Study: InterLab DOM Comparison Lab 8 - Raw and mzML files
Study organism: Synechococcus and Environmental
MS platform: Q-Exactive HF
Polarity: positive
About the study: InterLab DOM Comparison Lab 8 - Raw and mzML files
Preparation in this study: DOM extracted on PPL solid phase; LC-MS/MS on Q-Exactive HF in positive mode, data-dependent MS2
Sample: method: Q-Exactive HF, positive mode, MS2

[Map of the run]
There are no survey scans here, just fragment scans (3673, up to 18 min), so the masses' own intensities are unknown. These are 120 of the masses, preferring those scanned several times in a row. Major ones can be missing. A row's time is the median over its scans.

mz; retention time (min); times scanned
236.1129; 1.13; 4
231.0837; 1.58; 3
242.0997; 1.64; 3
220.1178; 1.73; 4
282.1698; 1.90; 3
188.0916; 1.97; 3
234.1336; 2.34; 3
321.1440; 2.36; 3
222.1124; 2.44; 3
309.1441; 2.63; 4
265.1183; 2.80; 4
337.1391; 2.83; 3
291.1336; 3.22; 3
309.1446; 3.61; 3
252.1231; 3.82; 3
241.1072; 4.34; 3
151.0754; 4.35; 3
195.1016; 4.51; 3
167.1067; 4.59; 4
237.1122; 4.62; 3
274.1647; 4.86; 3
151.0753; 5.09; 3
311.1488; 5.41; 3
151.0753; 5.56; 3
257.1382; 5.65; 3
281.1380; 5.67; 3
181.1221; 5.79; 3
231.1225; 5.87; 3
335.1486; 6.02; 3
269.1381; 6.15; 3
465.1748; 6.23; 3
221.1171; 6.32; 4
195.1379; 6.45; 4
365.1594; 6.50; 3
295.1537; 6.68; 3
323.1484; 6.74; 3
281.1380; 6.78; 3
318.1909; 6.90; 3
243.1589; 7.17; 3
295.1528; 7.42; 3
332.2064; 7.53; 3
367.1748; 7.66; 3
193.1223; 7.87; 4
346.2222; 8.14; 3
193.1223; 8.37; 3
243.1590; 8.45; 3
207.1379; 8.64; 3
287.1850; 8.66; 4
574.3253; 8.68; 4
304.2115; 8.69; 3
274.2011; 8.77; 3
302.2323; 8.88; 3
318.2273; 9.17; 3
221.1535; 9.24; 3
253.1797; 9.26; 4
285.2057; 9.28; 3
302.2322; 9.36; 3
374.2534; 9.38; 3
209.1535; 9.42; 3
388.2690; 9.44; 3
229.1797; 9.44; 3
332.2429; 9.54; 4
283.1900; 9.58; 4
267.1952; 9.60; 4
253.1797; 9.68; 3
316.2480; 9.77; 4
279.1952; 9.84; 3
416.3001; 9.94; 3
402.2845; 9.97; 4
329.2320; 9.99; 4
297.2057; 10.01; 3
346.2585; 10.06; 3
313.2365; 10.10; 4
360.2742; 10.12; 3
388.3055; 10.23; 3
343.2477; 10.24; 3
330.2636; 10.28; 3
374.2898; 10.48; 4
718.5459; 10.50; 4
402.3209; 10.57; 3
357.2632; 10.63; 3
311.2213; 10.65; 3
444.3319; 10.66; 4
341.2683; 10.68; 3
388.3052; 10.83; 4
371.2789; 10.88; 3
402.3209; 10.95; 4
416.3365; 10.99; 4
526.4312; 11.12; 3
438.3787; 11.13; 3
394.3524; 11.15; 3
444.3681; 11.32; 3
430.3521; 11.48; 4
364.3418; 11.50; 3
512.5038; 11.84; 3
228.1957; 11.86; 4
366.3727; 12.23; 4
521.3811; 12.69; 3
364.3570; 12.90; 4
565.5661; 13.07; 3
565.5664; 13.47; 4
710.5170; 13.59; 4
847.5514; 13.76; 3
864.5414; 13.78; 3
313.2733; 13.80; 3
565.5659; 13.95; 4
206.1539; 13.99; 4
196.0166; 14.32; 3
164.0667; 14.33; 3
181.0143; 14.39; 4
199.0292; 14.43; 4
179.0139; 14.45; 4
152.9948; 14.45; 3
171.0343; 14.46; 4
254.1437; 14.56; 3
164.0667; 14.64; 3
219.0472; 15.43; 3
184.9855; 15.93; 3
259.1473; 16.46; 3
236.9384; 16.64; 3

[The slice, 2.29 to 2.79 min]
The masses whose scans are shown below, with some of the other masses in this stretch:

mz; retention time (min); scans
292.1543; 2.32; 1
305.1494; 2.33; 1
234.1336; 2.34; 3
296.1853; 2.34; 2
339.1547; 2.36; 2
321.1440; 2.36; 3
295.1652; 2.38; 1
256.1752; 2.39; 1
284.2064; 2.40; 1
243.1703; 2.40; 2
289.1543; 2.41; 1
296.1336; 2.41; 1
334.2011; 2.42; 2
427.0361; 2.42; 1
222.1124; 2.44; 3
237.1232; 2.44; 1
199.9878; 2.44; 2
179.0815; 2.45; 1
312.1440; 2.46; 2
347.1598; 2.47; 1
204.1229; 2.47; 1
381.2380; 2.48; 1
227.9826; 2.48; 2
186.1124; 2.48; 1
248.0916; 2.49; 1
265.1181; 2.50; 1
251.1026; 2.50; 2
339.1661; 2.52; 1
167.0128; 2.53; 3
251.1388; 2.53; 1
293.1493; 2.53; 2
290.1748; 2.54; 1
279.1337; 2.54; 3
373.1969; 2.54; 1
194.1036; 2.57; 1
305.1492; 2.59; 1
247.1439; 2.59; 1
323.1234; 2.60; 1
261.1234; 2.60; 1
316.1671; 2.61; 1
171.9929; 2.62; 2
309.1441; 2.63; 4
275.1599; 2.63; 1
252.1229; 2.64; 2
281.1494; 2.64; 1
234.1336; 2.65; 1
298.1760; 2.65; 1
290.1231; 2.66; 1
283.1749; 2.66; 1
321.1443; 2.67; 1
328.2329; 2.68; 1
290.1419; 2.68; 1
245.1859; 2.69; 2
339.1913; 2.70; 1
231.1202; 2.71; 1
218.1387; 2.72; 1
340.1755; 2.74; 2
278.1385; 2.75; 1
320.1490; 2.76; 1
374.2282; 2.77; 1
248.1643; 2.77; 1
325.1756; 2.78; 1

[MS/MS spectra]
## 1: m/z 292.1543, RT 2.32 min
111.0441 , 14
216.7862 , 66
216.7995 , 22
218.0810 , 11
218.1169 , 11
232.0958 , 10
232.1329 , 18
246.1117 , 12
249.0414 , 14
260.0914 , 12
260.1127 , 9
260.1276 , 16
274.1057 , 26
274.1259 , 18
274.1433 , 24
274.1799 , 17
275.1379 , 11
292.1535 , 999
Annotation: Tentative composition C16H22NO4+. A better scan would help confirm this.

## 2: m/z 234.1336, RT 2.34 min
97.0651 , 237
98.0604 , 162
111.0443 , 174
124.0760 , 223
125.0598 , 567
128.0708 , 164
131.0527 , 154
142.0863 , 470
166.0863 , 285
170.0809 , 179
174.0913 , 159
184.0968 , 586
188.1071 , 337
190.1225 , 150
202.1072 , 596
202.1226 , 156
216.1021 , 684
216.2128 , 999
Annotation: Tentative composition C10H20NO5+. (p = 0.65).
Annotated peaks: m/z 202.1072 C9H16NO4+ loss of CH4O | m/z 184.0968 C9H14NO3+ | m/z 170.0809 C8H12NO3+ | m/z 166.0863 C9H12NO2+ | m/z 142.0863 C7H12NO2+ loss of C3H8O3 | m/z 128.0708 C6H10NO2+ | m/z 125.0598 C7H9O2+ | m/z 124.0760 C7H10NO+ | m/z 111.0443 C6H7O2+ | m/z 98.0604 C5H8NO+ | m/z 97.0651 C6H9O+

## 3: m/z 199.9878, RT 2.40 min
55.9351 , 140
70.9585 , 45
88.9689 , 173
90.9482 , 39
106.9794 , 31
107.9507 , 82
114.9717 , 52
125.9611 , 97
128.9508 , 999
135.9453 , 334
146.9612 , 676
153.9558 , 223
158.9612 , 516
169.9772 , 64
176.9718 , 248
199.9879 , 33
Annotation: Reads as inorganic or metal-containing ion. (p = 0.80)

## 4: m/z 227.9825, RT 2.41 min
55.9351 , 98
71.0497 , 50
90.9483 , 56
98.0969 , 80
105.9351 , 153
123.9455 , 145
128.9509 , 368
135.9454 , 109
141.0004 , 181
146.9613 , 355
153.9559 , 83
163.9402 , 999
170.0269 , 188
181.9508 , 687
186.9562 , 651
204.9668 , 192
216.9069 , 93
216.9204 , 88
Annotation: Reads as inorganic or metal-containing ion. (p = 0.80)

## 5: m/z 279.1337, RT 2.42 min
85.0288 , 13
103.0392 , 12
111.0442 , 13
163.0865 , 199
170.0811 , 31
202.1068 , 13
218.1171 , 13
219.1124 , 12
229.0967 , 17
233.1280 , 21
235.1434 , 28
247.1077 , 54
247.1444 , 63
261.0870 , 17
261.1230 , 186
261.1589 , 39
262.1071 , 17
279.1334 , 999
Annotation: Tentative composition C14H19N2O4+. (p = 0.88).
Annotated peaks: m/z 279.1334 precursor | m/z 262.1071 C14H16NO4+ loss of NH3 | m/z 261.1230 C14H17N2O3+ loss of H2O | m/z 247.1077 C13H15N2O3+ loss of CH4O | m/z 233.1280 C13H17N2O2+ loss of CH2O2 | m/z 229.0967 C13H13N2O2+ | m/z 219.1124 C12H15N2O2+ loss of C2H4O2 | m/z 218.1171 C13H16NO2+ loss of CH3NO2 | m/z 170.0811 C8H12NO3+ | m/z 163.0865 C9H11N2O+ | m/z 111.0442 C6H7O2+ | m/z 103.0392 C4H7O3+ | m/z 85.0288 C4H5O2+

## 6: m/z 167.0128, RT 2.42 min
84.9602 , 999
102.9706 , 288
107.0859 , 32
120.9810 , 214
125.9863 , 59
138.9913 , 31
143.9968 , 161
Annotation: Reads as inorganic or metal-containing ion. (p = 0.80)

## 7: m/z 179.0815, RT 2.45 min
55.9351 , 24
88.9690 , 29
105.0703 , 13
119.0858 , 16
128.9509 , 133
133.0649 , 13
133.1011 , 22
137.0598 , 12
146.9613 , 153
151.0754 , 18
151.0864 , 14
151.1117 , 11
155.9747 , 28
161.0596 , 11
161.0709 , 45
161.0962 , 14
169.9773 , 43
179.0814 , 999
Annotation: Tentative composition C9H11N2O2+. Possibly formed in the source.

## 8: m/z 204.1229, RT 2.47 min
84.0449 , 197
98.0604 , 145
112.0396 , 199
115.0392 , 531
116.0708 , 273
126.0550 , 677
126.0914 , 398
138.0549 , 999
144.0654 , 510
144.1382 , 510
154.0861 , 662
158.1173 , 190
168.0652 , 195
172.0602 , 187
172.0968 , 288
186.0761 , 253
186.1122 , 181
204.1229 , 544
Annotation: Precursor loses H2O to 186.1122, CH4O to 172.0968, CH2O2 to 158.1173. Low-mass fragments fit 172.0968 C8H14NO3+, 144.1382 C8H18NO+, 144.0654 C6H10NO3+, 126.0914 C7H12NO+, 116.0708 C5H10NO2+, 115.0392 C5H7O3+, 98.0604 C5H8NO+, 84.0449 C4H6NO+.

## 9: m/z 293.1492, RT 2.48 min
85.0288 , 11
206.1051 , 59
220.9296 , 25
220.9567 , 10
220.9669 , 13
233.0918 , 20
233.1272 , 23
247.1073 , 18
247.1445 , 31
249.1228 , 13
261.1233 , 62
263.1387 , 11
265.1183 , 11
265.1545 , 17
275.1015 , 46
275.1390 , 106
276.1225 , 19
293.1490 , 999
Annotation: Ion C15H21N2O4+, likely [M+H]+ of C15H20N2O4; structure open. (p = 0.81).
Annotated peaks: m/z 293.1490 precursor | m/z 275.1390 C15H19N2O3+ loss of H2O | m/z 265.1545 C14H21N2O3+ loss of CO | m/z 265.1183 C13H17N2O4+ loss of C2H4 | m/z 263.1387 C14H19N2O3+ loss of CH2O | m/z 261.1233 C14H17N2O3+ loss of CH4O | m/z 247.1445 C14H19N2O2+ loss of CH2O2 | m/z 247.1073 C13H15N2O3+ loss of C2H6O | m/z 233.0918 C12H13N2O3+ loss of C3H8O | m/z 206.1051 C11H14N2O2+• | m/z 85.0288 C4H5O2+

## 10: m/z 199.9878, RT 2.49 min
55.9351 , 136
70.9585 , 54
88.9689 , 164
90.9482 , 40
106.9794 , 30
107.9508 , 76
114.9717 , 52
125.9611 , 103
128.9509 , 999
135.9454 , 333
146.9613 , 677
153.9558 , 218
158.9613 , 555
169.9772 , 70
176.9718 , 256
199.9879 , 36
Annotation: Reads as inorganic or metal-containing ion. (p = 0.80)

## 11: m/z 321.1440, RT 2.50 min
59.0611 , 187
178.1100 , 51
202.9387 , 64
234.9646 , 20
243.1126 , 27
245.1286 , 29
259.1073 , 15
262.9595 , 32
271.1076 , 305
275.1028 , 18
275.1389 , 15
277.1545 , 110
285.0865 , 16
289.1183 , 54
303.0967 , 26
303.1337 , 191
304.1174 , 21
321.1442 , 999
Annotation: Ion C16H21N2O5+, likely [M+H]+ of C16H20N2O5; structure open. (p = 0.76).
Annotated peaks: m/z 321.1442 precursor | m/z 303.1337 C16H19N2O4+ loss of H2O | m/z 289.1183 C15H17N2O4+ loss of CH4O | m/z 277.1545 C15H21N2O3+ loss of CO2 | m/z 275.1389 C15H19N2O3+ loss of CH2O2 | m/z 275.1028 C14H15N2O4+ loss of C2H6O | m/z 271.1076 C15H15N2O3+ | m/z 245.1286 C14H17N2O2+ loss of C2H4O3 | m/z 243.1126 C14H15N2O2+ loss of C2H6O3 | m/z 178.1100 C10H14N2O+• | m/z 59.0611 C2H7N2+

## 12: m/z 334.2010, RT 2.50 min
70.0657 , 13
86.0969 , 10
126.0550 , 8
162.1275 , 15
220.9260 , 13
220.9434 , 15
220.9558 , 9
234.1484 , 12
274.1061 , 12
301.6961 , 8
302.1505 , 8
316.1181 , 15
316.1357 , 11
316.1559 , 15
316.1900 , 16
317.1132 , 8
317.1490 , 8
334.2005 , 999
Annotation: Ion formula C19H28NO4+; adduct and structure open.

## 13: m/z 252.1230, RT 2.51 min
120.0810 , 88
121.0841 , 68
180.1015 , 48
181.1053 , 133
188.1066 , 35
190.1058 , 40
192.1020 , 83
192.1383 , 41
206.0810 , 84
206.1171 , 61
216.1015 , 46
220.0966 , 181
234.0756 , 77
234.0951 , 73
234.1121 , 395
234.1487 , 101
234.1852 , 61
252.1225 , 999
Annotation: Ion C13H18NO4+, likely [M+H]+ of C13H17NO4; structure open. (p = 0.72).
Annotated peaks: m/z 252.1225 precursor | m/z 234.1121 C13H16NO3+ loss of H2O | m/z 220.0966 C12H14NO3+ loss of CH4O | m/z 216.1015 C13H14NO2+ loss of 2 H2O | m/z 206.1171 C12H16NO2+ loss of CH2O2 | m/z 206.0810 C11H12NO3+ loss of C2H6O | m/z 192.1020 C11H14NO2+ loss of C2H4O2 | m/z 188.1066 C12H14NO+ loss of CH2O2 + H2O | m/z 180.1015 C10H14NO2+ loss of C3H4O2 | m/z 120.0810 C8H10N+

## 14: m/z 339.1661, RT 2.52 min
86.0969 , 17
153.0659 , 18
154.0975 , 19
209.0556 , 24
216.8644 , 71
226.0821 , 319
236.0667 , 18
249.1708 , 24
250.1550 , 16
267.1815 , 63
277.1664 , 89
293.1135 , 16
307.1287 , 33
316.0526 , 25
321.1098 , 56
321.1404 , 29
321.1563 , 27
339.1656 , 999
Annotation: Tentative composition C15H23N4O5+. This spectrum alone may not be enough to confirm it. (p = 0.64).
Annotated peaks: m/z 339.1656 precursor | m/z 321.1563 C15H21N4O4+ loss of H2O | m/z 293.1135 C14H17N2O5+ loss of CH6N2 | m/z 277.1664 C14H21N4O2+ loss of CH2O3 | m/z 267.1815 C13H23N4O2+ loss of C2O3 | m/z 250.1550 C13H20N3O2+ loss of C2H3NO3 | m/z 249.1708 C13H21N4O+ loss of C2H2O4 | m/z 236.0667 C10H10N3O4+ | m/z 226.0821 C9H12N3O4+ | m/z 209.0556 C9H9N2O4+ | m/z 154.0975 C7H12N3O+ | m/z 153.0659 C7H9N2O2+ | m/z 86.0969 C5H12N+

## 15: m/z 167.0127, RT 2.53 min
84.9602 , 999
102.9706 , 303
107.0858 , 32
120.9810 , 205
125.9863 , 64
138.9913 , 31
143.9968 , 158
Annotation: Reads as inorganic or metal-containing ion. (p = 0.80)

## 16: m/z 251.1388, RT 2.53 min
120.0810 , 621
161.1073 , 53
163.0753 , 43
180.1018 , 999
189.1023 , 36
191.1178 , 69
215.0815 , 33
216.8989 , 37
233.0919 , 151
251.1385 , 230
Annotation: [M+H]+ of C13H18N2O3; a weak lead is COC(=O)C(Cc1ccccc1)NC(=O)C(C)N or something close to it. (p = 0.63). Likely class: Carboxylic acids and derivatives.
Annotated peaks: m/z 251.1385 precursor | m/z 191.1178 C11H15N2O+ loss of C2H4O2 | m/z 180.1018 C10H14NO2+ loss of C3H5NO | m/z 163.0753 C10H11O2+ loss of C3H8N2O | m/z 161.1073 C10H13N2+ loss of C3H6O3 | m/z 120.0810 C8H10N+

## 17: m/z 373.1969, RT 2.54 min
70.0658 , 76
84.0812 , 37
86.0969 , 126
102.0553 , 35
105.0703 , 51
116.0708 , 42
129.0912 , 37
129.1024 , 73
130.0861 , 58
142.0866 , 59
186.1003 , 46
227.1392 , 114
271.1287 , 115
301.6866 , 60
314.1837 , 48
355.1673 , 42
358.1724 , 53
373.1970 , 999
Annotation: Precursor loses C6H10O4 to 227.1392. Low-mass fragments fit 142.0866 C7H12NO2+, 130.0861 C6H12NO2+, 129.1024 C6H13N2O+, 129.0912 C7H13O2+, 116.0708 C5H10NO2+, 105.0703 C8H9+, 102.0553 C4H8NO2+, 86.0969 C5H12N+, 84.0812 C5H10N+, 70.0658 C4H8N+. Tentative formulas, best first: C17H29N2O7+ 0.37.

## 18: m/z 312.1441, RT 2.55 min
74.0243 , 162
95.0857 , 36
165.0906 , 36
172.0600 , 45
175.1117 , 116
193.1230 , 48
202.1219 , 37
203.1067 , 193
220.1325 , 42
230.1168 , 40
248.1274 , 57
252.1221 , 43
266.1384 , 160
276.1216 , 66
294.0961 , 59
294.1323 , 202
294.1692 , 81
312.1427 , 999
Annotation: Precursor loses CH2O2 to 266.1384. Low-mass fragments fit 95.0857 C7H11+, 74.0243 C2H4NO2+.

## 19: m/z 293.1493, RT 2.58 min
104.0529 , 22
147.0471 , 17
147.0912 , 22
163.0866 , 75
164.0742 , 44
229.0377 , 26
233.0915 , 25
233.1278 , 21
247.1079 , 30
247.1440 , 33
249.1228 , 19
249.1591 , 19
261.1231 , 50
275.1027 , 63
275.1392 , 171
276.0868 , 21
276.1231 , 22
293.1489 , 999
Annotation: Ion C15H21N2O4+, likely [M+H]+ of C15H20N2O4; structure open. (p = 0.84).
Annotated peaks: m/z 293.1489 precursor | m/z 276.1231 C15H18NO4+ loss of NH3 | m/z 275.1392 C15H19N2O3+ loss of H2O | m/z 261.1231 C14H17N2O3+ loss of CH4O | m/z 247.1440 C14H19N2O2+ loss of CH2O2 | m/z 247.1079 C13H15N2O3+ loss of C2H6O | m/z 163.0866 C9H11N2O+ | m/z 147.0912 C9H11N2+

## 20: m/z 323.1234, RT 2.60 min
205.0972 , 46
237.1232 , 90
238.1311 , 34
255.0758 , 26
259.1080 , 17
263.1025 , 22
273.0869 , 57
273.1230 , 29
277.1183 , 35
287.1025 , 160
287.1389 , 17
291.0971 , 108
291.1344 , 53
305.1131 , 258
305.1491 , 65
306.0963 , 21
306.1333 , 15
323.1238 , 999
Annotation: Ion C15H19N2O6+, likely [M+H]+ of C15H18N2O6; structure open. (p = 0.86).
Annotated peaks: m/z 323.1238 precursor | m/z 305.1131 C15H17N2O5+ loss of H2O | m/z 287.1025 C15H15N2O4+ loss of 2 H2O | m/z 277.1183 C14H17N2O4+ loss of CH2O2 | m/z 273.0869 C14H13N2O4+ | m/z 263.1025 C13H15N2O4+ loss of C2H4O2 | m/z 259.1080 C14H15N2O3+ loss of CH2O2 + H2O | m/z 238.1311 C12H18N2O3+• | m/z 237.1232 C12H17N2O3+ loss of C3H2O3 | m/z 205.0972 C11H13N2O2+

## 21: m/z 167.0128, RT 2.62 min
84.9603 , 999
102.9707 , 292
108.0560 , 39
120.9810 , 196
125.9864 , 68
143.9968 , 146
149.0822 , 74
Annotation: Reads as inorganic or metal-containing ion. (p = 0.80)

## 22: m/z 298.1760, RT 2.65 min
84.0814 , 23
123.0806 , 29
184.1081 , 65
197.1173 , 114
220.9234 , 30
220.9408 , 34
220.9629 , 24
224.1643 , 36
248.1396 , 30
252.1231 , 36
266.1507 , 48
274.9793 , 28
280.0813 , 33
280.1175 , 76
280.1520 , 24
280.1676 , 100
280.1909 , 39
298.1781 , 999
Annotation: Ion formula C14H24N3O4+; adduct and structure open. Another ion of the same compound would help confirm this. (p = 0.96).
Annotated peaks: m/z 298.1781 precursor | m/z 266.1507 C13H20N3O3+ loss of CH4O | m/z 252.1231 C13H18NO4+ loss of CH6N2 | m/z 248.1396 C13H18N3O2+ | m/z 224.1643 C13H22NO2+ loss of CH2N2O2 | m/z 197.1173 C11H17O3+ | m/z 184.1081 C8H14N3O2+ | m/z 123.0806 C8H11O+ | m/z 84.0814 C5H10N+

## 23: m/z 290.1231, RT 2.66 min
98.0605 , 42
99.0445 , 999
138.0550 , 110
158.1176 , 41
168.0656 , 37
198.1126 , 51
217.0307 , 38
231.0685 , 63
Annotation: Ion formula C12H20NO7+; adduct and structure open. (p = 0.98).
Annotated peaks: m/z 198.1126 C10H16NO3+ loss of C2H4O4 | m/z 158.1176 C8H16NO2+ | m/z 138.0550 C7H8NO2+ | m/z 99.0445 C5H7O2+ | m/z 98.0605 C5H8NO+

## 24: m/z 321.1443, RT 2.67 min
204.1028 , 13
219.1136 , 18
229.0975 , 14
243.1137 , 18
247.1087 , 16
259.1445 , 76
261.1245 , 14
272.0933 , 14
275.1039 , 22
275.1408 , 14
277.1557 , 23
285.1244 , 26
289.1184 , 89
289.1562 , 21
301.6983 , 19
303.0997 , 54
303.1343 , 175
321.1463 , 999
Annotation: Ion formula C16H21N2O5+; adduct and structure open. (p = 0.99).
Annotated peaks: m/z 321.1463 precursor | m/z 303.1343 C16H19N2O4+ loss of H2O | m/z 289.1184 C15H17N2O4+ loss of CH4O | m/z 285.1244 C16H17N2O3+ loss of 2 H2O | m/z 277.1557 C15H21N2O3+ loss of CO2 | m/z 275.1039 C14H15N2O4+ loss of C2H6O | m/z 272.0933 C15H14NO4+ | m/z 261.1245 C14H17N2O3+ loss of C2H4O2 | m/z 259.1445 C15H19N2O2+ loss of CH2O3 | m/z 247.1087 C13H15N2O3+ loss of C3H6O2 | m/z 243.1137 C14H15N2O2+ loss of C2H6O3 | m/z 229.0975 C13H13N2O2+ loss of C3H8O3 | m/z 219.1136 C12H15N2O2+ | m/z 204.1028 C12H14NO2+

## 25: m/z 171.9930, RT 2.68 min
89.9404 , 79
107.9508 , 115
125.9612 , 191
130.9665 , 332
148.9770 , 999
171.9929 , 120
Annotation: Reads as inorganic or metal-containing ion. (p = 0.80)

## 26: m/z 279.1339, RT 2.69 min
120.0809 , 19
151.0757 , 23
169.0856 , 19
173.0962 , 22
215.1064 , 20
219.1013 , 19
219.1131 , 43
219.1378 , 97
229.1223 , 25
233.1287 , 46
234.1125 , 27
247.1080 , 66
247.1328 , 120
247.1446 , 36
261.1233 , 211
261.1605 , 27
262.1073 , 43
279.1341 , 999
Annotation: Tentative composition C14H19N2O4+. Possibly formed in the source. (p = 0.83).
Annotated peaks: m/z 279.1341 precursor | m/z 262.1073 C14H16NO4+ loss of NH3 | m/z 261.1233 C14H17N2O3+ loss of H2O | m/z 247.1080 C13H15N2O3+ loss of CH4O | m/z 234.1125 C13H16NO3+ loss of CH3NO | m/z 233.1287 C13H17N2O2+ loss of CH2O2 | m/z 219.1131 C12H15N2O2+ loss of C2H4O2 | m/z 219.1013 C13H15O3+ loss of CH4N2O | m/z 173.0962 C12H13O+ | m/z 169.0856 C9H13O3+ | m/z 151.0757 C9H11O2+ | m/z 120.0809 C8H10N+

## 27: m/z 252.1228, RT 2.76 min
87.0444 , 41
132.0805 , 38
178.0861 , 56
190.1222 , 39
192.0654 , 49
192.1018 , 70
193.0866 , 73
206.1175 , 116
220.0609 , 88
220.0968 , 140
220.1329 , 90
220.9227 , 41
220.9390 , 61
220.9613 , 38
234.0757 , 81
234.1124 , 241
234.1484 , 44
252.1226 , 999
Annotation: Ion C13H18NO4+, likely [M+H]+ of C13H17NO4; structure open. (p = 0.73).
Annotated peaks: m/z 252.1226 precursor | m/z 234.1124 C13H16NO3+ loss of H2O | m/z 220.0968 C12H14NO3+ loss of CH4O | m/z 206.1175 C12H16NO2+ loss of CH2O2 | m/z 193.0866 C11H13O3+ loss of C2H5NO | m/z 192.1018 C11H14NO2+ loss of C2H4O2 | m/z 192.0654 C10H10NO3+ loss of C3H8O | m/z 190.1222 C12H16NO+ loss of CH2O3 | m/z 178.0861 C10H12NO2+ loss of C3H6O2 | m/z 132.0805 C9H10N+ | m/z 87.0444 C4H7O2+

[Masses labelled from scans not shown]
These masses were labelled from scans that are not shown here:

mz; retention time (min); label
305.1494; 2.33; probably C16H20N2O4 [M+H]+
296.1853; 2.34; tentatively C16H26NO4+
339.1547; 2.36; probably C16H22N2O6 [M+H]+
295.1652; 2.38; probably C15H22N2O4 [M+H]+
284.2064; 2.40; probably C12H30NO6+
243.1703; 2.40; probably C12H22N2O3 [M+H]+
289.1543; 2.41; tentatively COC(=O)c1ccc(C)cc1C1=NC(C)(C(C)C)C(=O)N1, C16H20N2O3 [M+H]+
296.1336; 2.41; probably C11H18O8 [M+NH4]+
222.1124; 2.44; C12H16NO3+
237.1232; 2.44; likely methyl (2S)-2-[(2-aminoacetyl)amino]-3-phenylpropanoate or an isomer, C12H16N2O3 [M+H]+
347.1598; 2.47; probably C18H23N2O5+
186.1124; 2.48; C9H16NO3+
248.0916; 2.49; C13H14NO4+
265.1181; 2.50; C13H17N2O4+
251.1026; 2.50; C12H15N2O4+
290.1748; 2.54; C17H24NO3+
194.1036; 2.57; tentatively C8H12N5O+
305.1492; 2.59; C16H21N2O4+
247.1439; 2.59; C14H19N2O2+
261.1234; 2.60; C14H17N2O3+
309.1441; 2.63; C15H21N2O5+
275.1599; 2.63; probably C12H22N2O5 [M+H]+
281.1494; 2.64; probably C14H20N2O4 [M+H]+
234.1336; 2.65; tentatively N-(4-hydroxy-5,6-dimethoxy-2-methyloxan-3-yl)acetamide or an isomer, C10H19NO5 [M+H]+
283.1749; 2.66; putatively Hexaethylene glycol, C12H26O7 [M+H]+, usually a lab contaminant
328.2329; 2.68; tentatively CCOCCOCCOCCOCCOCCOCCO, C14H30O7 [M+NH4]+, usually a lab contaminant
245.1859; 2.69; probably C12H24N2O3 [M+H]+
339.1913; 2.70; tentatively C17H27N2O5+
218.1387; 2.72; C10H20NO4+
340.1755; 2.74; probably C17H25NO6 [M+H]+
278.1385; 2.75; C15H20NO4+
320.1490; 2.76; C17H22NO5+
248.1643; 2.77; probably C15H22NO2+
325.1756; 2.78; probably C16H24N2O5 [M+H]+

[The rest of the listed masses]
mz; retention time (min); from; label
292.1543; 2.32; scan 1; tentatively C16H22NO4+
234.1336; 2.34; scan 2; tentatively C10H20NO5+
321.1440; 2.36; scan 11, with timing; probably [M+H-H2O]+ of the molecule that gives 339.1547 (C16H22N2O6)
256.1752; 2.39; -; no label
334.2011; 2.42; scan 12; probably C19H28NO4+
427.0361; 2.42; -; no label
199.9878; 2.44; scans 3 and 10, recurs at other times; probably an inorganic or metal-containing ion (perhaps background, or a peak's tail)
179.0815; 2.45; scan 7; tentatively C9H11N2O2+
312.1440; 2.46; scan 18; no label
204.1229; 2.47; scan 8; no label
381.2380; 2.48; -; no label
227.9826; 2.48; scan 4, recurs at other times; probably an inorganic or metal-containing ion (perhaps background, or a peak's tail)
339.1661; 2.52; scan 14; tentatively C15H23N4O5+
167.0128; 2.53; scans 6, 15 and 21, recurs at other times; probably an inorganic or metal-containing ion (perhaps background, or a peak's tail)
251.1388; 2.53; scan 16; tentatively COC(=O)C(Cc1ccccc1)NC(=O)C(C)N or an isomer, C13H18N2O3 [M+H]+
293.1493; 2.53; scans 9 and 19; probably C15H20N2O4 [M+H]+
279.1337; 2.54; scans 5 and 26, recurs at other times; tentatively C14H19N2O4+ (perhaps background, or a peak's tail)
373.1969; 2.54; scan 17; no label
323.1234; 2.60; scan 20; probably C15H18N2O6 [M+H]+
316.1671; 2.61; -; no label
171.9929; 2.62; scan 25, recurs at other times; probably an inorganic or metal-containing ion (perhaps background, or a peak's tail)
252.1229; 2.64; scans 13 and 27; probably C13H17NO4 [M+H]+
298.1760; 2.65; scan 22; probably C14H24N3O4+
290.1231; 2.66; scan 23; C12H20NO7+
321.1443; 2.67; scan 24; C16H21N2O5+
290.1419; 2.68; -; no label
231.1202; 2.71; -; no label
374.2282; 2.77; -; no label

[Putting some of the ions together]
- At 2.36 min, 2 masses probably come from one molecule, C16H22N2O6: 339.1547 [M+H]+ and 321.1440 [M+H-H2O]+.